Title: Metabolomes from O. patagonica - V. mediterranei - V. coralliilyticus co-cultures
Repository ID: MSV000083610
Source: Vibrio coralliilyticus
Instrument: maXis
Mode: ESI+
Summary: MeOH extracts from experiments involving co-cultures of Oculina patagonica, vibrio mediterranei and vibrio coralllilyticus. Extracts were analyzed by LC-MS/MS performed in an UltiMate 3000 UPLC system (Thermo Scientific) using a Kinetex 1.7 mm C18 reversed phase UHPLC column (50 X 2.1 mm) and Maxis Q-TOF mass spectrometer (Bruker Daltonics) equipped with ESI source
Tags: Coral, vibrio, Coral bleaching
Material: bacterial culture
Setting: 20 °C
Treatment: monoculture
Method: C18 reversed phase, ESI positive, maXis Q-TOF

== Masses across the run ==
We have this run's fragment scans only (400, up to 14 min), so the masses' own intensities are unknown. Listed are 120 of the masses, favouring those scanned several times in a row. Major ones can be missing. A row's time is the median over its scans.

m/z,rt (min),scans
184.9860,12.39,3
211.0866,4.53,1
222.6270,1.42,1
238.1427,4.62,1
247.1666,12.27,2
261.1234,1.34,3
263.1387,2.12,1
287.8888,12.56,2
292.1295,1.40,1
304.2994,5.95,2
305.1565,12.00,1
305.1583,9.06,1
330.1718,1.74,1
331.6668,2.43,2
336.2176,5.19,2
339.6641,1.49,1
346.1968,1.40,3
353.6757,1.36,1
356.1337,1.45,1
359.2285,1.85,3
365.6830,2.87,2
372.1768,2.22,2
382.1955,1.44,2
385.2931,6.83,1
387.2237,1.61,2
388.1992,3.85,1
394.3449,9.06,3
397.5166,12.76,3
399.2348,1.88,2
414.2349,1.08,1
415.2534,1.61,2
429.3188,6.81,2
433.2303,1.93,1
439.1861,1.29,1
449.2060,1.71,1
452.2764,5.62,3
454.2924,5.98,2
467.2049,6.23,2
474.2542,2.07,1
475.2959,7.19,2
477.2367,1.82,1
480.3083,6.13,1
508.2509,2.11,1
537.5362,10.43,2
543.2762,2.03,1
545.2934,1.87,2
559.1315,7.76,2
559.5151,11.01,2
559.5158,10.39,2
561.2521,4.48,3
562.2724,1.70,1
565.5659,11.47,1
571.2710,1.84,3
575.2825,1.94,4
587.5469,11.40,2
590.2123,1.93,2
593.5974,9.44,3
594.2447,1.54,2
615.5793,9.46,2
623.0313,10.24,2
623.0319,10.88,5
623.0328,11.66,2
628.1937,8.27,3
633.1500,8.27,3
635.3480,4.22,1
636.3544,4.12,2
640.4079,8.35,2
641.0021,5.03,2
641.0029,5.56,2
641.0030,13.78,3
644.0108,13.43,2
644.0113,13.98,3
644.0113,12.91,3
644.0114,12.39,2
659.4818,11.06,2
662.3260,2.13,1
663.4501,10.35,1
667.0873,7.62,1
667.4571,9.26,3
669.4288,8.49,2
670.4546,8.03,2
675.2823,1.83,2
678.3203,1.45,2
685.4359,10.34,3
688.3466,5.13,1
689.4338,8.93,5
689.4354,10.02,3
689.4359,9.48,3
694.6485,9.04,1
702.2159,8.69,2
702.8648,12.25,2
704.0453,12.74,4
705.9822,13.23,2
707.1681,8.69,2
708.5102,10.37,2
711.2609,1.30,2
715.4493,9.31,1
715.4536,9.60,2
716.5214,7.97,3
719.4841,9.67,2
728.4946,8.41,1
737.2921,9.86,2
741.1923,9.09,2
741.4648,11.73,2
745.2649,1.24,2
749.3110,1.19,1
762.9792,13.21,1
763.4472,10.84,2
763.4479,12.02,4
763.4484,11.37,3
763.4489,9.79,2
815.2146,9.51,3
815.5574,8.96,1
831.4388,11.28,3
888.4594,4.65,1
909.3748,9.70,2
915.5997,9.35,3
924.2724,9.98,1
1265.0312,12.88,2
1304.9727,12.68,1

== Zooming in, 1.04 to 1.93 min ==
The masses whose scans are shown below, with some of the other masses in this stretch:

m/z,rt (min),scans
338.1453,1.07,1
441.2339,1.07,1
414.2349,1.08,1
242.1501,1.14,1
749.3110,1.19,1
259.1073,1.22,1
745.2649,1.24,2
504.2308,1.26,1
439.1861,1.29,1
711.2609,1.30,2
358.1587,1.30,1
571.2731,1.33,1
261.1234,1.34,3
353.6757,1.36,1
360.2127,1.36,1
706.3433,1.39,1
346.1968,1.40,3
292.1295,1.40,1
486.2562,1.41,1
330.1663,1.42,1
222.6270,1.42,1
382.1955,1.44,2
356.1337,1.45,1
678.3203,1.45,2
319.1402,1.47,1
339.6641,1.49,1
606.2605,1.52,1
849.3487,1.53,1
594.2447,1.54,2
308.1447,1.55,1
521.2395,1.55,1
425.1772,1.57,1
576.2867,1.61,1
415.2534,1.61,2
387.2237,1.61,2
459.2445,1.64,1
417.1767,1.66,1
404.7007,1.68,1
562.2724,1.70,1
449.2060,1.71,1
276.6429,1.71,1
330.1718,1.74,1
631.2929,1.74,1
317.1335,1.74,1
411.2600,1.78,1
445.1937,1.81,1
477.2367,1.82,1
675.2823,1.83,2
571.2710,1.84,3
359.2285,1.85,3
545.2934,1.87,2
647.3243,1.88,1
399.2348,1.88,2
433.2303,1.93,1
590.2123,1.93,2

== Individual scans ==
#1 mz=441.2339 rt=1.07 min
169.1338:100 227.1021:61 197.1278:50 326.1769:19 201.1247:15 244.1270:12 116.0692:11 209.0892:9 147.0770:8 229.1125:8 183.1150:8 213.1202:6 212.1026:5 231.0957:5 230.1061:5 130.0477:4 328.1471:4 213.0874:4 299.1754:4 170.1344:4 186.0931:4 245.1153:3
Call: C20H33N4O7+; most likely C20H32N4O7 as [M+H]+. No structure assigned. Class: Polypeptides.
Chance of each structure for C20H32N4O7 [M+H]+:
- 0.22 CC(C)C(NC(=O)C1CCCN1)C(=O)NC(CCC(=O)O)C(=O)N1CCCC1C(=O)O (in silico)
- 0.78 none of these
Annotated peaks:
- m/z 147.0770 C5H11N2O3+
- m/z 169.1338 C9H17N2O+
- m/z 197.1278 C10H17N2O2+
- m/z 201.1247 C9H17N2O3+
- m/z 209.0892 C5H13N4O5+
- m/z 212.1026 C9H14N3O3+
- m/z 213.1202 C5H17N4O5+
- m/z 227.1021 C10H15N2O4+
- m/z 229.1125 C5H17N4O6+
- m/z 231.0957 C4H15N4O7+

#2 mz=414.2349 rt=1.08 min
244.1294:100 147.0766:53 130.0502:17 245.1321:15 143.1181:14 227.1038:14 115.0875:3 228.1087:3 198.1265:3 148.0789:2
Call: C18H32N5O6+; most likely C18H31N5O6 as [M+H]+. No structure assigned.
Chance of each structure for C18H31N5O6 [M+H]+:
- 0.11 CCC(C)C(NC(=O)CN)C(=O)N1CCCC1C(=O)NC(CCC(N)=O)C(=O)O (in silico)
- 0.05 CC(C)CC(NC(=O)CN)C(=O)N1CCCC1C(=O)NC(CCC(N)=O)C(=O)O (in silico)
- 0.84 none of these
Annotated peaks:
- m/z 130.0502 C5H8NO3+
- m/z 143.1181 C7H15N2O+
- m/z 147.0766 C5H11N2O3+
- m/z 227.1038 C10H15N2O4+
- m/z 244.1294 C10H18N3O4+

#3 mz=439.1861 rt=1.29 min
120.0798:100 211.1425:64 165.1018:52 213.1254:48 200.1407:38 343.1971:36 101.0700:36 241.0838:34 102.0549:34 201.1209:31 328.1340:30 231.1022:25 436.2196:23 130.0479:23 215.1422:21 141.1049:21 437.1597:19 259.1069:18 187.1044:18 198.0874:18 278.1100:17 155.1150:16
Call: Small ions: 102.0549 C4H8NO2+, 101.0700 C4H9N2O+. No formula scored well. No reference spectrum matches.

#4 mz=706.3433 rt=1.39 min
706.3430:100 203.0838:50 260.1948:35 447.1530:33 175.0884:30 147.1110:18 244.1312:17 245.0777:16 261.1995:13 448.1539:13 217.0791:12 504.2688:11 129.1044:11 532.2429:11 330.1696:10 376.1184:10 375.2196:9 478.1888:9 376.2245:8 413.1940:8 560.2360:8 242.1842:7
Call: C29H52N7O11S+; most likely C29H51N7O11S as [M+H]+. No structure assigned. Class: Polypeptides.

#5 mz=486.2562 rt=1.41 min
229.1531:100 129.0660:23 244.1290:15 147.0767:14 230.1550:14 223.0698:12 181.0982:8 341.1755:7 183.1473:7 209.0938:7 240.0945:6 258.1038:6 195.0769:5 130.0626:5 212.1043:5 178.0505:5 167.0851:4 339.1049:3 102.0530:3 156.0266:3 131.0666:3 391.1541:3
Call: C21H36N5O8+; most likely C21H35N5O8 as [M+H]+. No structure assigned.
Annotated peaks:
- m/z 129.0660 C5H9N2O2+
- m/z 147.0767 C5H11N2O3+
- m/z 178.0505 C9H8NO3+
- m/z 181.0982 C9H13N2O2+
- m/z 195.0769 C9H11N2O3+
- m/z 209.0938 C10H13N2O3+
- m/z 212.1043 C9H14N3O3+
- m/z 240.0945 C5H14N5O6+
- m/z 244.1290 C10H18N3O4+

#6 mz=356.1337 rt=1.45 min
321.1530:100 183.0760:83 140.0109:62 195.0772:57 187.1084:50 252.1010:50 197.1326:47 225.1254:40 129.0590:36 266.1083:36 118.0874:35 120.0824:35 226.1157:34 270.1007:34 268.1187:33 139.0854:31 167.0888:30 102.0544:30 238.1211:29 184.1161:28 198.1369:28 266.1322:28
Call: Small ions: 118.0874 C5H12NO2+, 102.0544 C4H8NO2+. No formula scored well. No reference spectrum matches.

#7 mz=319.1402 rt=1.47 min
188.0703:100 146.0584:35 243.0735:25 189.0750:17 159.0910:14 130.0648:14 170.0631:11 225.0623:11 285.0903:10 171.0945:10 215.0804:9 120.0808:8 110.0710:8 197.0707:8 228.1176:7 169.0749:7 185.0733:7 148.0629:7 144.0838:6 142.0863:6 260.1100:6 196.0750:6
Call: [M+H]+ of C15H18N4O4; probably Asn-Trp, NC(=O)CC(N)C(=O)NC(Cc1c[nH]c2ccccc12)C(=O)O or a near isomer. Class: Carboxylic acids and derivatives.
Annotated peaks:
- m/z 110.0710 C5H8N3+
- m/z 120.0808 C8H10N+
- m/z 130.0648 C9H8N+
- m/z 142.0863 C7H12NO2+
- m/z 159.0910 C10H11N2+
- m/z 169.0749 C11H9N2+
- m/z 188.0703 C11H10NO2+
- m/z 196.0750 C13H10NO+
- m/z 197.0707 C12H9N2O+
- m/z 215.0804 C12H11N2O2+
- m/z 225.0623 C8H9N4O4+ (C7H10 lost)

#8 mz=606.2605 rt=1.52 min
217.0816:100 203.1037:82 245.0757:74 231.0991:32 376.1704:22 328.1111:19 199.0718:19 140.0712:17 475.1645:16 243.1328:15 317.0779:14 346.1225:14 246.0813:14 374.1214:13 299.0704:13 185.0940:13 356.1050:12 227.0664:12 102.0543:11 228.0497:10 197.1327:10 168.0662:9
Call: C24H40N5O13+; most likely C24H39N5O13 as [M+H]+. No structure assigned.
Annotated peaks:
- m/z 102.0543 C4H8NO2+
- m/z 140.0712 C7H10NO2+
- m/z 168.0662 C8H10NO3+
- m/z 197.1327 C15H17+
- m/z 199.0718 C8H11N2O4+
- m/z 203.1037 C8H15N2O4+
- m/z 217.0816 C8H13N2O5+
- m/z 227.0664 C9H11N2O5+
- m/z 228.0497 C9H10NO6+
- m/z 231.0991 C9H15N2O5+
- m/z 317.0779 C15H13N2O6+
- m/z 356.1050 C9H18N5O10+
- m/z 374.1214 C14H20N3O9+
- m/z 475.1645 C18H27N4O11+

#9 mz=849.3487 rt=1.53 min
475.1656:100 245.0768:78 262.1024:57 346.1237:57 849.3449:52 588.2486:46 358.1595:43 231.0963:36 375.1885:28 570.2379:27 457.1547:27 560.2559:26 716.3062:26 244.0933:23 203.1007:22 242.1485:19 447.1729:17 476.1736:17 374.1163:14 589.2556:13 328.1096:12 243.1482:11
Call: Tentative composition C33H53N8O18+.
Annotated peaks:
- m/z 262.1024 C9H16N3O6+
- m/z 849.3449 precursor

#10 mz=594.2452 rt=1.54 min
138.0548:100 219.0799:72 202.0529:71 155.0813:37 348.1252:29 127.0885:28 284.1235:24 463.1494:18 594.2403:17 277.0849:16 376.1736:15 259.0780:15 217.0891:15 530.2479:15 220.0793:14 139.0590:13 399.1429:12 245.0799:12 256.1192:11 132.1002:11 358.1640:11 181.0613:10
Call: C23H40N5O11S+; most likely C23H39N5O11S as [M+H]+. No structure assigned.
Annotated peaks:
- m/z 138.0548 C7H8NO2+
- m/z 155.0813 C7H11N2O2+
- m/z 181.0613 C8H9N2O3+
- m/z 202.0529 C8H12NO3S+
- m/z 217.0891 C10H17O3S+
- m/z 220.0793 C12H14NOS+
- m/z 463.1494 C17H27N4O9S+
- m/z 594.2403 precursor

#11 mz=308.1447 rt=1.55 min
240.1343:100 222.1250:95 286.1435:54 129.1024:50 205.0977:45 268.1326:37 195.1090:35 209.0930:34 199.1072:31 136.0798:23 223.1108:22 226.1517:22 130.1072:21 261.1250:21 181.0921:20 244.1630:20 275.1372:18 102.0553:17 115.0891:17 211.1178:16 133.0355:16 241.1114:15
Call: Small ions: 102.0553 C4H8NO2+. No formula scored well. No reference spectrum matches.

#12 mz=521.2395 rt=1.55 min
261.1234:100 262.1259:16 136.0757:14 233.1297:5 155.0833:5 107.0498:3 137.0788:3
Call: Composition C28H33N4O6+; not identified further. Class: Carboxylic acids and derivatives.
Annotated peaks:
- m/z 136.0757 C8H10NO+
- m/z 233.1297 C13H17N2O2+
- m/z 261.1234 C14H17N2O3+

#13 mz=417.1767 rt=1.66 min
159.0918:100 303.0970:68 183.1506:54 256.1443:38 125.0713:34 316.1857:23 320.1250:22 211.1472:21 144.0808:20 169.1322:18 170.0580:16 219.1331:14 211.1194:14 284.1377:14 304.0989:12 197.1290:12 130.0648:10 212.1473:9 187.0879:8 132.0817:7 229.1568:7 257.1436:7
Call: C20H25N4O6+; most likely C20H24N4O6 as [M+H]+. No structure assigned.
Chance of each structure for C20H24N4O6 [M+H]+:
- 0.43 O=C(O)CC(NC(=O)C(Cc1c[nH]c2ccccc12)NC(=O)C1CCCN1)C(=O)O
- 0.57 none of these
Annotated peaks:
- m/z 125.0713 C6H9N2O+
- m/z 130.0648 C9H8N+
- m/z 132.0817 C9H10N+
- m/z 144.0808 C10H10N+
- m/z 159.0918 C10H11N2+
- m/z 183.1506 C10H19N2O+
- m/z 187.0879 C11H11N2O+
- m/z 197.1290 C10H17N2O2+
- m/z 211.1472 C16H19+
- m/z 219.1331 C9H19N2O4+
- m/z 256.1443 C15H18N3O+
- m/z 284.1377 C16H18N3O2+
- m/z 303.0970 C15H15N2O5+
- m/z 320.1250 C15H18N3O5+ (C5H7NO lost)

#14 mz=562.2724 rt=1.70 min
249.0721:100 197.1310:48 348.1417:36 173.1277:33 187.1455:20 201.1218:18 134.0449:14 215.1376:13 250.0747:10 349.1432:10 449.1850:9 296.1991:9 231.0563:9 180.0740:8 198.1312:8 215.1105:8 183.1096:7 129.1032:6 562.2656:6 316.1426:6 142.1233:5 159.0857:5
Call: C23H40N5O11+; most likely C23H39N5O11 as [M+H]+. No structure assigned.
Annotated peaks:
- m/z 129.1032 C6H13N2O+
- m/z 142.1233 C8H16NO+
- m/z 173.1277 C8H17N2O2+
- m/z 183.1096 C4H15N4O4+
- m/z 187.1455 C9H19N2O2+
- m/z 197.1310 C15H17+
- m/z 348.1417 C13H22N3O8+
- m/z 449.1850 C17H29N4O10+

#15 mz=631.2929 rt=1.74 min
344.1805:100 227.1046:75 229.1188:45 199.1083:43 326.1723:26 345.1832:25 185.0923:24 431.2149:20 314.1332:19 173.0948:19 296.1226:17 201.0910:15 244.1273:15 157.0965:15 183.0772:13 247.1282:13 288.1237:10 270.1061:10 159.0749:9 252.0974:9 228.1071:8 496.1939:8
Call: C26H43N6O12+; most likely C26H42N6O12 as [M+H]+. No structure assigned. Class: Polypeptides.
Annotated peaks:
- m/z 157.0965 C7H13N2O2+
- m/z 183.0772 C8H11N2O3+
- m/z 185.0923 C8H13N2O3+
- m/z 199.1083 C9H15N2O3+
- m/z 201.0910 C13H13O2+
- m/z 247.1282 C10H19N2O5+
- m/z 252.0974 C11H14N3O4+
- m/z 326.1723 C15H24N3O5+
- m/z 496.1939 C22H30N3O10+

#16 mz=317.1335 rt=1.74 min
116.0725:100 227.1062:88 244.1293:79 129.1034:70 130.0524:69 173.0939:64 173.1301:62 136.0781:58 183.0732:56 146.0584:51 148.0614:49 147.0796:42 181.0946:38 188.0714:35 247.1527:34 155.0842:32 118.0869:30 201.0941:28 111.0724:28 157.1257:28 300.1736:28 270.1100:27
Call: Tentative composition C13H21N2O7+. This scan alone may not settle the call.

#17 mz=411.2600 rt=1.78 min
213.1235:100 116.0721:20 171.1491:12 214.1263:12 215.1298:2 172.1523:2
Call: Tentatively CC(C)C(N)C(=O)NC(C(=O)N1CCCC1C(=O)N1CCCC1C(=O)O)C(C)C or a related isomer (C20H34N4O5, [M+H]+). Class: Polypeptides.
Annotated peaks:
- m/z 116.0721 C5H10NO2+
- m/z 171.1491 C9H19N2O+
- m/z 213.1235 C10H17N2O3+

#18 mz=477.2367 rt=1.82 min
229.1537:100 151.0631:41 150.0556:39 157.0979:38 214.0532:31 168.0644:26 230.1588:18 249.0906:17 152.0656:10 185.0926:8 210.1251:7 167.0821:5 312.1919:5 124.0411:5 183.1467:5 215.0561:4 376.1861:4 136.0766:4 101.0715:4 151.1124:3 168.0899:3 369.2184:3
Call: C20H37N4O7S+; most likely C20H36N4O7S as [M+H]+. No structure assigned. Class: Polypeptides.
Chance of each structure for C20H36N4O7S [M+H]+:
- 0.08 CCC(C)C(NC(=O)C1CCCN1C(=O)C(CCS(C)=O)NC(=O)C(N)C(C)O)C(=O)O (in silico)
- 0.03 CC(C)CC(NC(=O)C1CCCN1C(=O)C(CCS(C)=O)NC(=O)C(N)C(C)O)C(=O)O (in silico)
- 0.89 none of these
Annotated peaks:
- m/z 150.0556 C8H8NO2+
- m/z 157.0979 C7H13N2O2+
- m/z 167.0821 C8H11N2O2+
- m/z 185.0926 C8H13N2O3+
- m/z 214.0532 C9H12NO3S+
- m/z 229.1537 C11H21N2O3+
- m/z 312.1919 C15H26N3O4+

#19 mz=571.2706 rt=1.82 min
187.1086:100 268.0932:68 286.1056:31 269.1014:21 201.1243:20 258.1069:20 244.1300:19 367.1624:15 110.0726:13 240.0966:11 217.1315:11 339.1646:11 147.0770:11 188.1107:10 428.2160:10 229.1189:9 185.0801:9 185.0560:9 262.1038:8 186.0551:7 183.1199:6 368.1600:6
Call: C24H39N6O10+; most likely C24H38N6O10 as [M+H]+. No structure assigned. This scan alone may not settle the call.
Annotated peaks:
- m/z 147.0770 C5H11N2O3+
- m/z 185.0801 C9H13O4+
- m/z 186.0551 C11H8NO2+
- m/z 187.1086 C8H15N2O3+
- m/z 201.1243 C9H17N2O3+
- m/z 244.1300 C10H18N3O4+
- m/z 262.1038 C9H16N3O6+
- m/z 268.0932 C11H14N3O5+
- m/z 368.1600 C15H22N5O6+

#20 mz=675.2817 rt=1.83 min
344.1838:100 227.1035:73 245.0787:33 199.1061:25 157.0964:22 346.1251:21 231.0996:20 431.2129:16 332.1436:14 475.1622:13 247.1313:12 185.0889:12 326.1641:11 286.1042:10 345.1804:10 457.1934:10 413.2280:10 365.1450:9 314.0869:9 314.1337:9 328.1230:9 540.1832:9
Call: C27H43N6O14+; most likely C27H42N6O14 as [M+H]+. No structure assigned. Class: Polypeptides. This scan alone may not settle the call.
Annotated peaks:
- m/z 157.0964 C7H13N2O2+
- m/z 286.1042 C11H16N3O6+
- m/z 314.1337 C13H20N3O6+

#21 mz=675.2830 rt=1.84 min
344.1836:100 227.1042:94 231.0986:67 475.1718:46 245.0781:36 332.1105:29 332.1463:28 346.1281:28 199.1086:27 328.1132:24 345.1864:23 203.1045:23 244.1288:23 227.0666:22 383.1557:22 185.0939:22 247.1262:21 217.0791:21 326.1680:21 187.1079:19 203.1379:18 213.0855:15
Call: C27H43N6O14+; most likely C27H42N6O14 as [M+H]+. No structure assigned.
Annotated peaks:
- m/z 187.1079 C8H15N2O3+
- m/z 199.1086 C9H15N2O3+
- m/z 244.1288 C10H18N3O4+

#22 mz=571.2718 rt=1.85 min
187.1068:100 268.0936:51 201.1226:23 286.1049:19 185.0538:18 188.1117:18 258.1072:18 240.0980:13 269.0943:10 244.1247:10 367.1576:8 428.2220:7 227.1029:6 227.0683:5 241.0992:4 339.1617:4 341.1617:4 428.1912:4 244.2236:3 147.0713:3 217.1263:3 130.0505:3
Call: C24H39N6O10+; most likely C24H38N6O10 as [M+H]+. No structure assigned.
Annotated peaks:
- m/z 187.1068 C8H15N2O3+
- m/z 201.1226 C9H17N2O3+
- m/z 240.0980 C10H14N3O4+
- m/z 244.1247 C5H18N5O6+
- m/z 268.0936 C11H14N3O5+

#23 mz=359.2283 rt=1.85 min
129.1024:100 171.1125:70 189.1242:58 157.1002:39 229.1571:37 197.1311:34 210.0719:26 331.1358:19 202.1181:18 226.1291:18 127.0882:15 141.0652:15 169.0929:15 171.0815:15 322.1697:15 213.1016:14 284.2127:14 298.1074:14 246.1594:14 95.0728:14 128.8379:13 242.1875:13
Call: Tentative composition C16H31N4O5+. The call may need more than this one scan.
Annotated peaks:
- m/z 129.1024 C6H13N2O+
- m/z 141.0652 C6H9N2O2+
- m/z 157.1002 C12H13+
- m/z 171.0815 C12H11O+
- m/z 171.1125 C8H15N2O2+
- m/z 189.1242 C8H17N2O3+
- m/z 202.1181 C8H16N3O3+
- m/z 213.1016 C13H13N2O+
- m/z 242.1875 C12H24N3O2+
- m/z 246.1594 C14H20N3O+

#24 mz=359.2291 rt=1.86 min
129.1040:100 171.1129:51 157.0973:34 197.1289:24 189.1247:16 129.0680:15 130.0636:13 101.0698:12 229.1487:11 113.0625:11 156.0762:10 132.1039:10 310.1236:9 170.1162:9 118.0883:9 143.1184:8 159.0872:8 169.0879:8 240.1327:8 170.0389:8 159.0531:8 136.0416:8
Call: Small ions: 101.0698 C4H9N2O+. No formula scored well. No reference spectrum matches.

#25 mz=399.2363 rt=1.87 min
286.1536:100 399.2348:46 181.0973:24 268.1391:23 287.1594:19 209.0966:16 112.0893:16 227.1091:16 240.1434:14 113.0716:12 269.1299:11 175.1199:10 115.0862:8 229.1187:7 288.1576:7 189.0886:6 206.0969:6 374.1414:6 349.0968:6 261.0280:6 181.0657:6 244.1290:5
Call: Small ions: 115.0862 C5H11N2O+, 113.0716 C5H9N2O+. No formula scored well. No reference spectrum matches.

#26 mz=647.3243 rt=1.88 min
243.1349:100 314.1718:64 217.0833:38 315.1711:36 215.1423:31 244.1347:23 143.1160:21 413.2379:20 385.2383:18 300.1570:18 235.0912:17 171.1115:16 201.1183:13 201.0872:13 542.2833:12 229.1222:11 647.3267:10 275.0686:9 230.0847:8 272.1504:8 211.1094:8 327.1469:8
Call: Tentative composition C27H47N6O12+. The call may need more than this one scan.
Annotated peaks:
- m/z 211.1094 C10H15N2O3+
- m/z 215.1423 C15H19O+
- m/z 229.1222 C15H17O2+
- m/z 244.1347 C15H18NO2+
- m/z 300.1570 C13H22N3O5+
- m/z 314.1718 C14H24N3O5+
- m/z 315.1711 C18H23N2O3+
- m/z 542.2833 C24H40N5O9+
- m/z 647.3267 precursor

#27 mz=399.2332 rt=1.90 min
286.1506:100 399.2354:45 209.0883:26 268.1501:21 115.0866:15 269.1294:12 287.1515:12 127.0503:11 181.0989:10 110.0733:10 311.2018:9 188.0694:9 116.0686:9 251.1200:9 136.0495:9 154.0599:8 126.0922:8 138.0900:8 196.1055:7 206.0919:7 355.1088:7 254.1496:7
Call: Small ions: 126.0922 C7H12NO+, 115.0866 C5H11N2O+. No formula scored well. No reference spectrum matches.

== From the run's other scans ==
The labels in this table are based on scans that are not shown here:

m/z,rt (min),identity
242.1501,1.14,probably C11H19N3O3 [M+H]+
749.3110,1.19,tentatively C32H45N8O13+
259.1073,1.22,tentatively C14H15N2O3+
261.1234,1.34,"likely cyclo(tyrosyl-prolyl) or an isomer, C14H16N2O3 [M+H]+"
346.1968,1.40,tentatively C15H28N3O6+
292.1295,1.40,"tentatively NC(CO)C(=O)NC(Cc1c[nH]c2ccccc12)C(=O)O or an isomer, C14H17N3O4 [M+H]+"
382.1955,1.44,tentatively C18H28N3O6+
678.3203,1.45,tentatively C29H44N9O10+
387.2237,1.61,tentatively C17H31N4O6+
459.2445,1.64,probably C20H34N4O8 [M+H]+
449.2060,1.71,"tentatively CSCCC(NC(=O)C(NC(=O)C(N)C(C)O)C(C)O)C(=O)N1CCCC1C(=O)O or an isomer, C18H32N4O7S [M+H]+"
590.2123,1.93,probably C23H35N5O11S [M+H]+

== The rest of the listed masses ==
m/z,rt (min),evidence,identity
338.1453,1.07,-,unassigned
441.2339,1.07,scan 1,probably C20H32N4O7 [M+H]+
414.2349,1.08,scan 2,probably C18H31N5O6 [M+H]+
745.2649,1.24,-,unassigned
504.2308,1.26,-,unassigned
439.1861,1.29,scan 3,unassigned
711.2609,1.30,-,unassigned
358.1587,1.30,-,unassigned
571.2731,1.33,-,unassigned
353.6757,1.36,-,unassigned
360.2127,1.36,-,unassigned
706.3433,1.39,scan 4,probably C29H51N7O11S [M+H]+
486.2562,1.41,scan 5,probably C21H35N5O8 [M+H]+
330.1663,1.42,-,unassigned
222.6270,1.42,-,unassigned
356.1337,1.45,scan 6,unassigned
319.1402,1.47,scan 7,"likely Asn-Trp or an isomer, C15H18N4O4 [M+H]+"
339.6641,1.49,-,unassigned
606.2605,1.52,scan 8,probably C24H39N5O13 [M+H]+
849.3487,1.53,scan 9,tentatively C33H53N8O18+
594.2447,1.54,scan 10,probably C23H39N5O11S [M+H]+
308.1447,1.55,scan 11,unassigned
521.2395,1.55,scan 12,C28H33N4O6+
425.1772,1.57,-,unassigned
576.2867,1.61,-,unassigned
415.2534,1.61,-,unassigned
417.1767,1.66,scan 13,probably C20H24N4O6 [M+H]+
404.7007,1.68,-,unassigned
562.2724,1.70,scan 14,probably C23H39N5O11 [M+H]+
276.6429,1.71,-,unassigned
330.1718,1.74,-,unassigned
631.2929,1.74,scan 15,probably C26H42N6O12 [M+H]+
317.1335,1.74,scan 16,tentatively C13H21N2O7+
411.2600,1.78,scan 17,"tentatively CC(C)C(N)C(=O)NC(C(=O)N1CCCC1C(=O)N1CCCC1C(=O)O)C(C)C or an isomer, C20H34N4O5 [M+H]+"
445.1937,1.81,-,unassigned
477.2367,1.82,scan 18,probably C20H36N4O7S [M+H]+
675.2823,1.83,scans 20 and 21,probably C27H42N6O14 [M+H]+
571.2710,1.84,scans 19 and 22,probably C24H38N6O10 [M+H]+
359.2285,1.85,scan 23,tentatively C16H31N4O5+
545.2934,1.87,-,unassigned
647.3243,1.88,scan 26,tentatively C27H47N6O12+
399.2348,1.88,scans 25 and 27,unassigned
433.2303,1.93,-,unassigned